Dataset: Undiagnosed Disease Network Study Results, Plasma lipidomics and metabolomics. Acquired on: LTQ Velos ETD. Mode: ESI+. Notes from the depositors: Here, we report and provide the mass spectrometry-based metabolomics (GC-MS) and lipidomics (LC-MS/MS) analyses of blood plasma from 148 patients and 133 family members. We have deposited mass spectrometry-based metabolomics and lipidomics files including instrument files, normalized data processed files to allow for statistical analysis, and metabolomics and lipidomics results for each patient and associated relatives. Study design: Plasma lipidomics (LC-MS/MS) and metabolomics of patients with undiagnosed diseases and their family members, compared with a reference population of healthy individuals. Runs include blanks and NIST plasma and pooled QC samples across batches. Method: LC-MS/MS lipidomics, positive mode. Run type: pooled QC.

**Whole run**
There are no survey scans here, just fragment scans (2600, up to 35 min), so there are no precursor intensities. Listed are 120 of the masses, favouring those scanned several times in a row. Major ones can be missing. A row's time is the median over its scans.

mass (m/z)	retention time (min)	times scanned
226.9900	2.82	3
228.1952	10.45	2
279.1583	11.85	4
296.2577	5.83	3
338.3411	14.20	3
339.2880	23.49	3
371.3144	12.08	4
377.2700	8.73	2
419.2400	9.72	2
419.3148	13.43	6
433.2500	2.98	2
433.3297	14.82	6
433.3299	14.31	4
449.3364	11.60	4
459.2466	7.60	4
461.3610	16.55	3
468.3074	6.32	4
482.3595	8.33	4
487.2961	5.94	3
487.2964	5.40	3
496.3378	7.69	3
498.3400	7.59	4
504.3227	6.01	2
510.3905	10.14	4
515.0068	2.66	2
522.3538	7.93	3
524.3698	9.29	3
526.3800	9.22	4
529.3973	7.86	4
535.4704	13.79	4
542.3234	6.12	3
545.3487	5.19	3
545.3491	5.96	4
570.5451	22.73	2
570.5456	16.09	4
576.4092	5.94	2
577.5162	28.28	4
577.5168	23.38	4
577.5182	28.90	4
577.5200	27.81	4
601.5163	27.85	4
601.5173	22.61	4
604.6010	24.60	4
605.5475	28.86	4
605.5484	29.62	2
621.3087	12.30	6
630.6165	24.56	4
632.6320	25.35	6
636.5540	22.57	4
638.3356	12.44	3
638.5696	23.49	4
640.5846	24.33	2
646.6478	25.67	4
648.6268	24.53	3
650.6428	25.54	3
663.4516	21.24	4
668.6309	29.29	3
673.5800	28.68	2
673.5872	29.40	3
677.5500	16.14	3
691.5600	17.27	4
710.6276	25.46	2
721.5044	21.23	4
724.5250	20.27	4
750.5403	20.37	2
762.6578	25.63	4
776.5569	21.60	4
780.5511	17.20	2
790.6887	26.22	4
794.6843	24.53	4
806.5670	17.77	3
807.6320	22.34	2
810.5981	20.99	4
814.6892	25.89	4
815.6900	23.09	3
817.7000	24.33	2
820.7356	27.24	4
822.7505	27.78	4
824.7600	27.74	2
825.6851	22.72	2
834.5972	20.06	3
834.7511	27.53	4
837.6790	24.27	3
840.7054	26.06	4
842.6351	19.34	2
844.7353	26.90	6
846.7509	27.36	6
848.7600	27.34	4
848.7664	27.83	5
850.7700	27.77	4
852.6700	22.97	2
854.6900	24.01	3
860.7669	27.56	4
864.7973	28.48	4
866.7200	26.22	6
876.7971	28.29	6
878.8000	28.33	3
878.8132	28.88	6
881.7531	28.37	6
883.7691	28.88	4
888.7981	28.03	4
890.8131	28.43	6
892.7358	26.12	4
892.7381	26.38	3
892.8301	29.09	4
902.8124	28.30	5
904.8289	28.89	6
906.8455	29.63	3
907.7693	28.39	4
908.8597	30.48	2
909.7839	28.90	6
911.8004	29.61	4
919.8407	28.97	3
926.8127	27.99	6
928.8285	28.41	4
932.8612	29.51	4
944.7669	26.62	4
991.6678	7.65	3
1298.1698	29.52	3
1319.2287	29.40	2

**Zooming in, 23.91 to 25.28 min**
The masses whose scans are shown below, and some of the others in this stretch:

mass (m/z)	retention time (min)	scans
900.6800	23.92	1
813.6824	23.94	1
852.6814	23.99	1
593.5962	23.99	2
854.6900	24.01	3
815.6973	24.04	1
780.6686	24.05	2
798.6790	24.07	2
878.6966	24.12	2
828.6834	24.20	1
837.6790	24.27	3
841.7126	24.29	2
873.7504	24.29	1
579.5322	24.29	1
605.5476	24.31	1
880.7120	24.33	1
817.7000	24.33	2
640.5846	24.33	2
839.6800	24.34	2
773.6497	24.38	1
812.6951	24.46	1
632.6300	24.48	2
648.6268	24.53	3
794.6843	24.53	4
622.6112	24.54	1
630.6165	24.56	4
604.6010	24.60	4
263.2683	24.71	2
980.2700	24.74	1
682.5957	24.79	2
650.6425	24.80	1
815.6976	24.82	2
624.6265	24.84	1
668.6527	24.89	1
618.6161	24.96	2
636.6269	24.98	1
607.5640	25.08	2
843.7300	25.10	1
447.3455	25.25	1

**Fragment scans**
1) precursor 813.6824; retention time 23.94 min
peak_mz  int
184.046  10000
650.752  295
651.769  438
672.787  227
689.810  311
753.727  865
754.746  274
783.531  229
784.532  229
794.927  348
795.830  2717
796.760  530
Tentative composition C47H94N2O6P+. This scan alone may not settle the call. Much of the strong signal is not assigned to this ion.

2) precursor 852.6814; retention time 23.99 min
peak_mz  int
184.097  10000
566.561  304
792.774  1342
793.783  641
Tentative composition C50H95NO7P+. This scan alone may not settle the call.

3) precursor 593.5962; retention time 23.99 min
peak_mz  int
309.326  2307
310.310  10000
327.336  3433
Likely CCCCCCCCCCCCCCCCCC(=O)NCCNC(=O)CCCCCCCCCCCCCCCCC or a close isomer (C38H76N2O2, [M+H]+). Likely class: Fatty Acyls.
Fragment ions:
  309.326: C20H41N2+
  310.310: C20H40NO+
  327.336: C20H43N2O+

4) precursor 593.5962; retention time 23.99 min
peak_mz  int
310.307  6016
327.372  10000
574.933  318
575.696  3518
Tentatively CCCCCCCCCCCCCCCCCC(=O)NCCNC(=O)CCCCCCCCCCCCCCCCC or a related isomer (C38H76N2O2, [M+H]+). Likely class: Fatty Acyls.
Fragment ions:
  327.372: C21H47N2+

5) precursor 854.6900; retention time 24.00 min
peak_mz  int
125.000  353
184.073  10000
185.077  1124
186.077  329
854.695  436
Likely the lipid PC O-42:4 (C50H94NO7P, [M+H]+). The selected precursor is its M+2 isotope peak.

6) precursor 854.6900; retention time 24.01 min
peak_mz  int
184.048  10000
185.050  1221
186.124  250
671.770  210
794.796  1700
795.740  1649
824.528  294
Tentative composition C50H95NO7P+. The selected precursor is its M+2 isotope peak.

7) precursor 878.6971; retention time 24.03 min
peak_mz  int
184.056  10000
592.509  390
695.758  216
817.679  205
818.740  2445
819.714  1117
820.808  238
Tentative composition C52H97NO7P+. This scan alone may not settle the call.

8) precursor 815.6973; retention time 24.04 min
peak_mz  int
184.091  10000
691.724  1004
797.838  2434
Tentative composition C47H96N2O6P+. Much of the strong signal is not assigned to this ion.

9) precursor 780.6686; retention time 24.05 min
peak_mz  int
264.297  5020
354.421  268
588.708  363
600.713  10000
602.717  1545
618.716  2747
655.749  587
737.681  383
Ion formula C47H90NO7+; adduct and structure open. This scan alone may not settle the call. Much of the strong signal is not assigned to this ion.

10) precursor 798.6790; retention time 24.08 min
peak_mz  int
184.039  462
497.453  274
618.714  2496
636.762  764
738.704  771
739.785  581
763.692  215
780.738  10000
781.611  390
Tentative composition C47H92NO8+. This scan alone may not settle the call. Much of the strong signal is not assigned to this ion.

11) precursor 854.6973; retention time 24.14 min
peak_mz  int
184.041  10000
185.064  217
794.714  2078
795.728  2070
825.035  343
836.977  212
Tentative composition C50H97NO7P+. This scan alone may not settle the call. Much of the strong signal is not assigned to this ion.

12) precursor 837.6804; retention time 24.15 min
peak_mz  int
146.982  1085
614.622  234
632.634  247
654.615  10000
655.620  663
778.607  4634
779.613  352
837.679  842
Likely the lipid SM 42:1;O2 (C47H95N2O6P, [M+Na]+).
Fragment ions:
  146.982: C2H5NaO4P+
  778.607: C44H86NNaO6P+ loss of C3H9N
  837.679: C47H95N2NaO6P+ (precursor)

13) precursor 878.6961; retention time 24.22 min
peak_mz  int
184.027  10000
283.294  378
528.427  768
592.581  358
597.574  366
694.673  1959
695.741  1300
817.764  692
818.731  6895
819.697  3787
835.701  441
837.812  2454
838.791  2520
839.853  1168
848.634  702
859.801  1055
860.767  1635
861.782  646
Tentative composition C52H97NO7P+.

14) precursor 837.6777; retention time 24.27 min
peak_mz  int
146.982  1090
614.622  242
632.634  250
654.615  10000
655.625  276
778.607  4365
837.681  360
Likely the lipid SM 42:1;O2 (C47H95N2O6P, [M+Na]+).
Fragment ions:
  146.982: C2H5NaO4P+
  778.607: C44H86NNaO6P+ loss of C3H9N
  837.681: C47H95N2NaO6P+ (precursor)

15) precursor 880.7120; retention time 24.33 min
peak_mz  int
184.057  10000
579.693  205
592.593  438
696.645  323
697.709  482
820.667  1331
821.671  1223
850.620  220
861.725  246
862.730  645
Tentative composition C52H99NO7P+. This scan alone may not settle the call.

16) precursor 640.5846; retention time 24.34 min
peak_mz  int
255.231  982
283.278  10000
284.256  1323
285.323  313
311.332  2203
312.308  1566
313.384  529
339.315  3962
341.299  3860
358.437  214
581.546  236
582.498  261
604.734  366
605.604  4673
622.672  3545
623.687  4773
Ion formula C39H78NO5+; adduct and structure open. Much of the strong signal is not assigned to this ion.

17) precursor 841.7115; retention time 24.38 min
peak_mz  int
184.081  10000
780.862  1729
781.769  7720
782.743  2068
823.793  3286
Tentative composition C49H98N2O6P+. This scan alone may not settle the call.

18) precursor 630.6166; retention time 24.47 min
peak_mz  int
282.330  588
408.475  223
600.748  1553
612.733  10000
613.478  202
Reads as inorganic or metal-containing ion. This scan alone may not settle the call.

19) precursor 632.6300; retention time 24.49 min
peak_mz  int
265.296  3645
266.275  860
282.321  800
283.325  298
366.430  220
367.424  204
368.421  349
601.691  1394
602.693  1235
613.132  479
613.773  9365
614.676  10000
Reads as inorganic or metal-containing ion.

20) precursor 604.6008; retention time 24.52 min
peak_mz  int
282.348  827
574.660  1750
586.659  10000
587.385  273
Tentative composition C40H78NO2+. This scan alone may not settle the call. Much of the strong signal is not assigned to this ion.

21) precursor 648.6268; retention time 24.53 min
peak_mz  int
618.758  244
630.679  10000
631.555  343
Ion formula C42H82NO3+; adduct and structure open. This scan alone may not settle the call. Much of the strong signal is not assigned to this ion.

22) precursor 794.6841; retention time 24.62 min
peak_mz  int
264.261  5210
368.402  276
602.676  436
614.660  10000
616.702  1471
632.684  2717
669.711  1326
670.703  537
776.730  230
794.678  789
Likely formula C48H93NO8 ([M+H-H2O]+, ion C48H92NO7+). Likely class: Sphingolipids. This scan alone may not settle the call.
Fragment ions:
  614.660: C43H84N+ loss of C5H8O7
  794.678: C48H92NO7+ (precursor)

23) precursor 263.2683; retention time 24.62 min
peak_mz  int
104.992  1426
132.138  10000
Tentative composition C14H35N2O2+.
Fragment ions:
  132.138: C7H18NO+ loss of C7H17NO

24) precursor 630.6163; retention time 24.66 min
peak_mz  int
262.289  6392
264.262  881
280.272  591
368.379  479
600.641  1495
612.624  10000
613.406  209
Tentative composition C42H80NO2+. Another ion of the same compound would help confirm this. Much of the strong signal is not assigned to this ion.

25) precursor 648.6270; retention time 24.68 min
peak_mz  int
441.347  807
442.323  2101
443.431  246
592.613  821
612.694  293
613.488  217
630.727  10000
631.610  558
Tentative composition C42H82NO3+. Another ion of the same compound would help confirm this.

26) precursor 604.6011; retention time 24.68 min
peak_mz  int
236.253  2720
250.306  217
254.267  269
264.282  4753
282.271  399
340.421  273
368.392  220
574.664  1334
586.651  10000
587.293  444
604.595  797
Ion formula C40H78NO2+; adduct and structure open. This scan alone may not settle the call. Much of the strong signal is not assigned to this ion.

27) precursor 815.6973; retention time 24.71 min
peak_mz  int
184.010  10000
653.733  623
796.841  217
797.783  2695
Tentative composition C47H96N2O6P+.

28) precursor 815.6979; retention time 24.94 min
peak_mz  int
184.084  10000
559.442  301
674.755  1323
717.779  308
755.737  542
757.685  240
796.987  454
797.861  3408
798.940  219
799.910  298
A weak lead: SM 42:1;O2, C47H95N2O6P, [M+H]+.
Fragment ions:
  184.084: C8H12N2O3+•

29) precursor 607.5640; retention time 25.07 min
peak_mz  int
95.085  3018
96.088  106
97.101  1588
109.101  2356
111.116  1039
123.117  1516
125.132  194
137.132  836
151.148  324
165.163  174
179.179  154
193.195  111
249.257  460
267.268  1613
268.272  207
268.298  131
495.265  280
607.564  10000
Ion formula C39H75O4+; adduct and structure open. Likely class: Glycerolipids.
Fragment ions:
  95.085: C7H11+
  97.101: C7H13+
  109.101: C8H13+
  111.116: C8H15+
  123.117: C9H15+
  125.132: C9H17+
  137.132: C10H17+
  151.148: C11H19+
  165.163: C12H21+
  179.179: C13H23+
  249.257: C18H33+
  267.268: C18H35O+
  607.564: C39H75O4+ (precursor)

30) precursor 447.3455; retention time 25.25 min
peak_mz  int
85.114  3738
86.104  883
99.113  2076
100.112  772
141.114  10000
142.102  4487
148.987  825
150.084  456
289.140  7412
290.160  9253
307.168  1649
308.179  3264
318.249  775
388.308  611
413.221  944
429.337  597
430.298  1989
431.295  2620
Tentative composition C28H47O4+. This scan alone may not settle the call. Much of the strong signal is not assigned to this ion.

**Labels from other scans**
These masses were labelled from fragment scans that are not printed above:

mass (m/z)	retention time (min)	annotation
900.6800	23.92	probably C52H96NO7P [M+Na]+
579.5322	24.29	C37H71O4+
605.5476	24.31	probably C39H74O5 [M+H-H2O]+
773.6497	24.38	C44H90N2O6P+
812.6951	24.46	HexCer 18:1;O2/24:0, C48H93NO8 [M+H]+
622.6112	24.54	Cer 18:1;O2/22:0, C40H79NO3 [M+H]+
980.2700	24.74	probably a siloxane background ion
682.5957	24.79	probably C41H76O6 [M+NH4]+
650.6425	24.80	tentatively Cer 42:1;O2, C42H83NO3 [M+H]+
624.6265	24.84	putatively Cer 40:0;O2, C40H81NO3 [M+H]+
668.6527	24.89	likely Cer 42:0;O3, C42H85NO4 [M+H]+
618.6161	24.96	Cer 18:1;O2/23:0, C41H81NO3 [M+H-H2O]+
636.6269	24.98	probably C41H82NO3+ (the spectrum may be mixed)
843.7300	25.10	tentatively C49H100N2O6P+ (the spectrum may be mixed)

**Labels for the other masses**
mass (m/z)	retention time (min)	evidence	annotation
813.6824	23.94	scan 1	tentatively C47H94N2O6P+ (the spectrum may be mixed)
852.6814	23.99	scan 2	tentatively C50H95NO7P+
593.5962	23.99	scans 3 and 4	likely CCCCCCCCCCCCCCCCCC(=O)NCCNC(=O)CCCCCCCCCCCCCCCCC or an isomer, C38H76N2O2 [M+H]+, usually a lab contaminant
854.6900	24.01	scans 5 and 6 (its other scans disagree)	perhaps an isotope peak of C50H95NO7P+
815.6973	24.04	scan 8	tentatively C47H96N2O6P+ (the spectrum may be mixed)
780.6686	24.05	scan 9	probably C47H90NO7+ (the spectrum may be mixed)
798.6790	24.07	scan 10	tentatively C47H92NO8+ (the spectrum may be mixed)
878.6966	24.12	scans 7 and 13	tentatively C52H97NO7P+
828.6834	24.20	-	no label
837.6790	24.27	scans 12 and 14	likely SM 42:1;O2, C47H95N2O6P [M+Na]+
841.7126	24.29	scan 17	tentatively C49H98N2O6P+
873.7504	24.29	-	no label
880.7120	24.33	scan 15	tentatively C52H99NO7P+
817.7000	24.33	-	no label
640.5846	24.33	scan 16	probably C39H78NO5+ (the spectrum may be mixed)
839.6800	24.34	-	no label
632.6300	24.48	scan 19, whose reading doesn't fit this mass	no label
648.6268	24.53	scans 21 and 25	probably C42H82NO3+ (the spectrum may be mixed)
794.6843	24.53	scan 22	probably C48H93NO8 [M+H-H2O]+
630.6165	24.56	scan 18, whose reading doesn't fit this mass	no label
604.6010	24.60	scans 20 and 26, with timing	probably [M+H-H2O]+ of the molecule that gives 622.6112 (Cer 18:1;O2/22:0)
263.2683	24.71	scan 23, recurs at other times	tentatively C14H35N2O2+ (perhaps background, or a peak's tail)
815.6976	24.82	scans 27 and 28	tentatively SM 42:1;O2, C47H95N2O6P [M+H]+
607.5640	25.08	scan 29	C39H75O4+
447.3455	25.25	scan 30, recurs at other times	tentatively C28H47O4+ (the spectrum may be mixed) (perhaps background, or a peak's tail)

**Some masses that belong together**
- At 24.54 min, 2 masses probably come from one molecule, Cer 18:1;O2/22:0 (C40H79NO3): 622.6112 [M+H]+ and 604.6010 [M+H-H2O]+.